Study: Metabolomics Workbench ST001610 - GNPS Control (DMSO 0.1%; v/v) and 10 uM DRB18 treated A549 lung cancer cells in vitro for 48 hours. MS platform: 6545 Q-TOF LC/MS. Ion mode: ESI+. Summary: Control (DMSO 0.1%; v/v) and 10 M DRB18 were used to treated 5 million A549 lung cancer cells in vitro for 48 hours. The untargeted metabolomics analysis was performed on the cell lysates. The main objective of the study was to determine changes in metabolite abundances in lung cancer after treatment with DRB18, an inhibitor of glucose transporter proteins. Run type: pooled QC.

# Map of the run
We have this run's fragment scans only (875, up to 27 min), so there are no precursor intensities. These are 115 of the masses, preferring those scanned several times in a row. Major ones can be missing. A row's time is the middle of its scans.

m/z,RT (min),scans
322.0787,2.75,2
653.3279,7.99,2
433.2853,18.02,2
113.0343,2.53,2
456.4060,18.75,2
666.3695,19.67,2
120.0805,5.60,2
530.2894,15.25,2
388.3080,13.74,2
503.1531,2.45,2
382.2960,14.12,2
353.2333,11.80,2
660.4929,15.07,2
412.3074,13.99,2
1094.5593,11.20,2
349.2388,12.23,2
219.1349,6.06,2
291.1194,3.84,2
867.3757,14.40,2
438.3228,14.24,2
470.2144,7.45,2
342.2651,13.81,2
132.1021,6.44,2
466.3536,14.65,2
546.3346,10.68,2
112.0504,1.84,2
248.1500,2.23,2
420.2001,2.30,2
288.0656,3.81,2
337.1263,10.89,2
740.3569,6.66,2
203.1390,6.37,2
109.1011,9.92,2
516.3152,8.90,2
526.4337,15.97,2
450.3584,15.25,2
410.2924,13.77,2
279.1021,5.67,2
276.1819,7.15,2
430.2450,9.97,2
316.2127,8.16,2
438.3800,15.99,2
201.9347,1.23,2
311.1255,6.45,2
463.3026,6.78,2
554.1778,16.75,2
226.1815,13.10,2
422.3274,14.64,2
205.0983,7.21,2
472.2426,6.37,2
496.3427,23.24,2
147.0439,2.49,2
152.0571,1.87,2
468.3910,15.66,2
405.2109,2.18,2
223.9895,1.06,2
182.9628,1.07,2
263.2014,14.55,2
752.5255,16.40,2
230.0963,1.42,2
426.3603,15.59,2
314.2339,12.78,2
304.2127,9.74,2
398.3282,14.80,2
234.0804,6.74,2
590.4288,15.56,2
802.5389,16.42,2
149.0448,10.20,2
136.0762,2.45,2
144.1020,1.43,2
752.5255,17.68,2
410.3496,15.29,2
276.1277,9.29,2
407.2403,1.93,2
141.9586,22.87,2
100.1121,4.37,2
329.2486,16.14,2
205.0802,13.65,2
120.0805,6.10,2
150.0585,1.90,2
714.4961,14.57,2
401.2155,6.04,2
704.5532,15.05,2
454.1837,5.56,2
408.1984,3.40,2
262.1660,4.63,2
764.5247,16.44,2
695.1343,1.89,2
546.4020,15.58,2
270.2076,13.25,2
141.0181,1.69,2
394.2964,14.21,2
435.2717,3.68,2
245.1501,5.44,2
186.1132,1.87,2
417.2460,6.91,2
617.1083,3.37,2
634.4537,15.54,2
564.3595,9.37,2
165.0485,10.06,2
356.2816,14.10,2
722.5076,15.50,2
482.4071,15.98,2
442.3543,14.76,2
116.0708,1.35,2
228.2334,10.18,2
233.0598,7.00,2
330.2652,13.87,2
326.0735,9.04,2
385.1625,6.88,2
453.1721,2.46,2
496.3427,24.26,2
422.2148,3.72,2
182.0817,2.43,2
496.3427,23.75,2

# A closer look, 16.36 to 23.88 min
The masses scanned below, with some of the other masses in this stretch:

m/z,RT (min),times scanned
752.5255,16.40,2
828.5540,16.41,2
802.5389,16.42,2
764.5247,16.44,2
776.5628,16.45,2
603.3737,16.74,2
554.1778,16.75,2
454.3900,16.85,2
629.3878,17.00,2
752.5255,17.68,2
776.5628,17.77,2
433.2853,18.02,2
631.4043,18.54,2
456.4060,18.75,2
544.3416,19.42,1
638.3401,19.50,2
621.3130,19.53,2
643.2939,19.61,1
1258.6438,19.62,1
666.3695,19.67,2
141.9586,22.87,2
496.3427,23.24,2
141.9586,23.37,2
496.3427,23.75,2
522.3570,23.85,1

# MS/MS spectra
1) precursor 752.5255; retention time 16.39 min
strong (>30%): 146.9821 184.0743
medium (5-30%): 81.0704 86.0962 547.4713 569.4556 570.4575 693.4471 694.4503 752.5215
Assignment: Ion formula C40H76NNaO8P+; adduct and structure open. Likely class: Glycerophospholipids.
Peaks: 752.5215 = C40H76NNaO8P+ precursor | 694.4503 = C37H68NaO8P+• | 693.4471 = C37H67NaO8P+ (loss of C3H9N) | 146.9821 = C2H5NaO4P+ | 86.0962 = C5H12N+ | 81.0704 = C6H9+

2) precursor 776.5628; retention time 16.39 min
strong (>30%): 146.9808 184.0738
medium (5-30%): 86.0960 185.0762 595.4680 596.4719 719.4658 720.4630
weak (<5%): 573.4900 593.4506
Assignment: Tentative composition C45H79NO7P+.
Peaks: 184.0738 = C5H15NO4P+ | 86.0960 = C5H12N+

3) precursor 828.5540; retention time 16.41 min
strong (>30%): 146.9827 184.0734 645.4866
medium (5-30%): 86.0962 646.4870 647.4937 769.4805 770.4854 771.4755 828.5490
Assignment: Tentative composition C46H80NNaO8P+. Likely class: Glycerophospholipids.
Peaks: 828.5490 = C46H80NNaO8P+ precursor | 770.4854 = C43H72NaO8P+• | 769.4805 = C43H71NaO8P+ (loss of C3H9N) | 146.9827 = C2H5NaO4P+ | 86.0962 = C5H12N+

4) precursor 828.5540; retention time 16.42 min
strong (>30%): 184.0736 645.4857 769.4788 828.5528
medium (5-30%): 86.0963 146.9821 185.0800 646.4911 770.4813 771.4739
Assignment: Tentative composition C46H80NNaO8P+. Likely class: Glycerophospholipids.
Peaks: 828.5528 = C46H80NNaO8P+ precursor | 770.4813 = C43H72NaO8P+• | 769.4788 = C43H71NaO8P+ (loss of C3H9N) | 646.4911 = C37H70NNaO4P+ | 185.0800 = C9H13O4+ | 146.9821 = C2H5NaO4P+ | 86.0963 = C5H12N+

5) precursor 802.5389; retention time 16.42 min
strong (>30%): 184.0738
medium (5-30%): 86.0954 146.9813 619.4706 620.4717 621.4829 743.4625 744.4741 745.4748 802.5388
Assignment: Ion formula C44H78NNaO8P+; adduct and structure open. Likely class: Glycerophospholipids.
Peaks: 802.5388 = C44H78NNaO8P+ precursor | 745.4748 = C41H71NaO8P+ (loss of C3H7N) | 743.4625 = C41H69NaO8P+ (loss of C3H9N) | 146.9813 = C2H5NaO4P+ | 86.0954 = C5H12N+

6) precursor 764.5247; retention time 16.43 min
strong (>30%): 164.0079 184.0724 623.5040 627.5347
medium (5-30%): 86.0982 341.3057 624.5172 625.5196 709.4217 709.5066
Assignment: Tentative composition C43H75NO8P+. Likely class: Glycerophospholipids.
Peaks: 709.5066 = C40H72NO7P+• | 627.5347 = C41H71O4+ | 625.5196 = C41H69O4+ | 623.5040 = C41H67O4+ | 341.3057 = C21H41O3+ | 184.0724 = C5H15NO4P+

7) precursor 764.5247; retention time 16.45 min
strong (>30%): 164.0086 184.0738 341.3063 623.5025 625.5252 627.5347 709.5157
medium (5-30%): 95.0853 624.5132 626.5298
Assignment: Tentative composition C43H75NO8P+. Likely class: Glycerophospholipids.
Peaks: 709.5157 = C41H74O7P+ (loss of C2HNO) | 627.5347 = C41H71O4+ | 624.5132 = C37H71NO4P+ | 623.5025 = C41H67O4+ | 341.3063 = C21H41O3+ | 184.0738 = C5H15NO4P+ | 95.0853 = C7H11+

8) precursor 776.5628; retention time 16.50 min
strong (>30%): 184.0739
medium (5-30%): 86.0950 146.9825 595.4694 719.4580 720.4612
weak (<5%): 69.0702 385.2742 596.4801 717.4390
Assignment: Tentative composition C45H79NO7P+. Likely class: Glycerophospholipids.
Peaks: 385.2742 = C25H37O3+ | 184.0739 = C5H15NO4P+

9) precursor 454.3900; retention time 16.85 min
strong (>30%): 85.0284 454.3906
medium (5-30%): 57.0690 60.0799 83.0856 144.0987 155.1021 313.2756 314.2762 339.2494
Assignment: acylcarnitine; CAR 20:1; C27H51NO4; [M+H]+. The chain is known only by its carbons and double bonds.
Peaks: 454.3906 = C27H52NO4+ precursor | 313.2756 = C19H37O3+ | 85.0284 = C4H5O2+ | 83.0856 = C6H11+ | 60.0799 = C3H10N+ | 57.0690 = C4H9+

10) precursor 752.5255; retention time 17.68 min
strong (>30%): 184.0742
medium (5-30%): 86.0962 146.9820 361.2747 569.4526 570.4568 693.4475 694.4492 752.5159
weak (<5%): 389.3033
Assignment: Ion formula C40H76NNaO8P+; adduct and structure open. Likely class: Glycerophospholipids.
Peaks: 752.5159 = C40H76NNaO8P+ precursor | 693.4475 = C37H67NaO8P+ (loss of C3H9N) | 361.2747 = C23H37O3+ | 146.9820 = C2H5NaO4P+ | 86.0962 = C5H12N+

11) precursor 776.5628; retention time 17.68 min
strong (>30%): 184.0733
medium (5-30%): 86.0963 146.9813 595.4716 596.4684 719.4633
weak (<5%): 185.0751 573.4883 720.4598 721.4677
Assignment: Tentative composition C45H79NO7P+. Likely class: Glycerophospholipids.
Peaks: 184.0733 = C5H15NO4P+ | 86.0963 = C5H12N+

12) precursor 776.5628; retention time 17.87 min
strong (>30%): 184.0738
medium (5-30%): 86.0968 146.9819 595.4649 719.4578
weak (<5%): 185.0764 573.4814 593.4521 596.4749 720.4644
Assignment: Tentative composition C45H79NO7P+. Likely class: Glycerophospholipids.
Peaks: 184.0738 = C5H15NO4P+ | 86.0968 = C5H12N+

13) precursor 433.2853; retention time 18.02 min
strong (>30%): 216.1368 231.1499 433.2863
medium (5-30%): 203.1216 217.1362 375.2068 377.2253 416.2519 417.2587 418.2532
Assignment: C28H37N2O2+; most likely C28H36N2O2 as [M+H]+. No structure assigned. This scan alone may not settle the call.
Chance of each structure for C28H36N2O2 [M+H]+: 0.34 CCOc1ccc2c(c1)C(C)=CC(C)(C)N2c1cc(OCC)cc2c1NC(C)(C)C=C2C | 0.66 none of these
Peaks: 433.2863 = C28H37N2O2+ precursor | 375.2068 = C24H27N2O2+ (loss of C4H10) | 231.1499 = C14H19N2O+ | 216.1368 = C14H18NO+

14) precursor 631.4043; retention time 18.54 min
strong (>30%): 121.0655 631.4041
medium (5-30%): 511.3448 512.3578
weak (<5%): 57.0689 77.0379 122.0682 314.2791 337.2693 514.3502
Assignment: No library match. No confident formula. Fragments with one fitting formula: 121.0655 C8H9O+, 77.0379 C6H5+.

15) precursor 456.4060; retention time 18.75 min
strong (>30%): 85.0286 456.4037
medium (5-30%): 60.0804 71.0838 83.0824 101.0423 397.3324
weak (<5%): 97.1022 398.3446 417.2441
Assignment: Lipid: CAR 20:0 (C27H53NO4, [M+H]+). The spectrum gives chain length, not branching or attachment site.
Peaks: 456.4037 = C27H54NO4+ precursor | 397.3324 = C24H45O4+ (loss of C3H9N) | 97.1022 = C7H13+ | 85.0286 = C4H5O2+ | 60.0804 = C3H10N+

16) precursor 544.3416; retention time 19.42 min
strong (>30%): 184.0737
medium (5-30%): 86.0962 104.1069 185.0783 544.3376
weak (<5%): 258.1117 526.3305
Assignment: Level 3: LPC 20:4 | C28H50NO7P | [M+H]+. Double-bond position and branching are not determined.
Peaks: 544.3376 = C28H51NO7P+ precursor | 184.0737 = C5H15NO4P+ | 104.1069 = C5H14NO+ | 86.0962 = C5H12N+

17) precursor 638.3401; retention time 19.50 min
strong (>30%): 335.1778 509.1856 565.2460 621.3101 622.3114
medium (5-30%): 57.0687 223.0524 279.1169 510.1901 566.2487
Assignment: Tentative composition C33H54NO7P2+.
Chance of each structure for C33H50O7P2 [M+NH4]+: 0.39 CC(C)(C)c1ccc(OP2OCC3(CO2)COP(=O)(Oc2ccc(C(C)(C)C)cc2C(C)(C)C)OC3)c(C(C)(C)C)c1 | 0.61 none of these
Peaks: 621.3101 = C33H51O7P2+ (loss of NH3) | 565.2460 = C29H43O7P2+ (loss of C4H11N) | 509.1856 = C25H35O7P2+ | 279.1169 = C22H15+ | 223.0524 = C11H12O3P+

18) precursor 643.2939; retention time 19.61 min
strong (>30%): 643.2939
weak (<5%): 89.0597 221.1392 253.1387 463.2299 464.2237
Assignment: C33H50NaO7P2+; most likely C33H50O7P2 as [M+Na]+. No structure assigned. Another ion of the same compound would help confirm this.

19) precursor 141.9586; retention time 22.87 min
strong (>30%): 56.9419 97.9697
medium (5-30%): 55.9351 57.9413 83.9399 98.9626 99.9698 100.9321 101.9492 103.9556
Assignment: Reads as inorganic or metal-containing ion.

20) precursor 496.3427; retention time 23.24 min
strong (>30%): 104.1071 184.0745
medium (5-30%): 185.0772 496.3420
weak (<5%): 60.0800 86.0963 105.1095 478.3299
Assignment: [M+H]+ of LPC 16:0, C24H50NO7P (rule-based lipid annotation). Branching and the place of the chain on the backbone are not determined.
Peaks: 496.3420 = C24H51NO7P+ precursor | 104.1071 = C5H14NO+ | 86.0963 = C5H12N+

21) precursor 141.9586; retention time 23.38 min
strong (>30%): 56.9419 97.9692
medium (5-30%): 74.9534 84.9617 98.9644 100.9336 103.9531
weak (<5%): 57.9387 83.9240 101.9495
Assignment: Reads as inorganic or metal-containing ion.

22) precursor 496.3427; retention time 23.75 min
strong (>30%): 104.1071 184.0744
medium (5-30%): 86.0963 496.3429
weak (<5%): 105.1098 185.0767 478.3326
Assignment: Lipid: LPC 16:0 (C24H50NO7P, [M+H]+). Branching and the place of the chain on the backbone are not determined.
Peaks: 496.3429 = C24H51NO7P+ precursor | 104.1071 = C5H14NO+ | 86.0963 = C5H12N+

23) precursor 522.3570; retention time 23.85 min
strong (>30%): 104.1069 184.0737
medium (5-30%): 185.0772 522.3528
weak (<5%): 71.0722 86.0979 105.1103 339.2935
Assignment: Level 3: LPC 18:1 | C26H52NO7P | [M+H]+.
Peaks: 522.3528 = C26H53NO7P+ precursor | 184.0737 = C5H15NO4P+ | 104.1069 = C5H14NO+

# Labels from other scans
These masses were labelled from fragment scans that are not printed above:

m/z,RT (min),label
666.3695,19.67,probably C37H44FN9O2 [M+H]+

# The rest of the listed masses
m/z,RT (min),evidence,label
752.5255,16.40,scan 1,C40H76NNaO8P+
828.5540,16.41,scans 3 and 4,tentatively C46H80NNaO8P+
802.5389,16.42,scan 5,C44H78NNaO8P+
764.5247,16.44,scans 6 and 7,tentatively C43H75NO8P+
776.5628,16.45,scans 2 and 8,tentatively C45H79NO7P+
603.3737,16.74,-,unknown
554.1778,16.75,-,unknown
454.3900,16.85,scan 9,"CAR 20:1, C27H51NO4 [M+H]+"
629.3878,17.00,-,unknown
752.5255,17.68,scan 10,C40H76NNaO8P+
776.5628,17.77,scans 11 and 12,tentatively C45H79NO7P+
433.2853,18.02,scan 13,probably C28H36N2O2 [M+H]+
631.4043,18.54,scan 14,unknown
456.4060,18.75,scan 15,"CAR 20:0, C27H53NO4 [M+H]+"
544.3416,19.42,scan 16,"LPC 20:4, C28H50NO7P [M+H]+"
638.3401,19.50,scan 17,tentatively C33H54NO7P2+
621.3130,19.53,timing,probably [M+H]+ of the molecule that gives 643.2939 (C33H50O7P2)
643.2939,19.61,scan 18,probably C33H50O7P2 [M+Na]+
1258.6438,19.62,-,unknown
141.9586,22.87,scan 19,probably an inorganic or metal-containing ion
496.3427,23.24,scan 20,"LPC 16:0, C24H50NO7P [M+H]+"
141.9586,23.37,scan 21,probably an inorganic or metal-containing ion
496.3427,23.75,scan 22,"LPC 16:0, C24H50NO7P [M+H]+"
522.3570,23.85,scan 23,"LPC 18:1, C26H52NO7P [M+H]+"

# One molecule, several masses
- At 19.61 min, 2 masses probably come from one molecule, C33H50O7P2: 643.2939 [M+Na]+ and 621.3130 [M+H]+.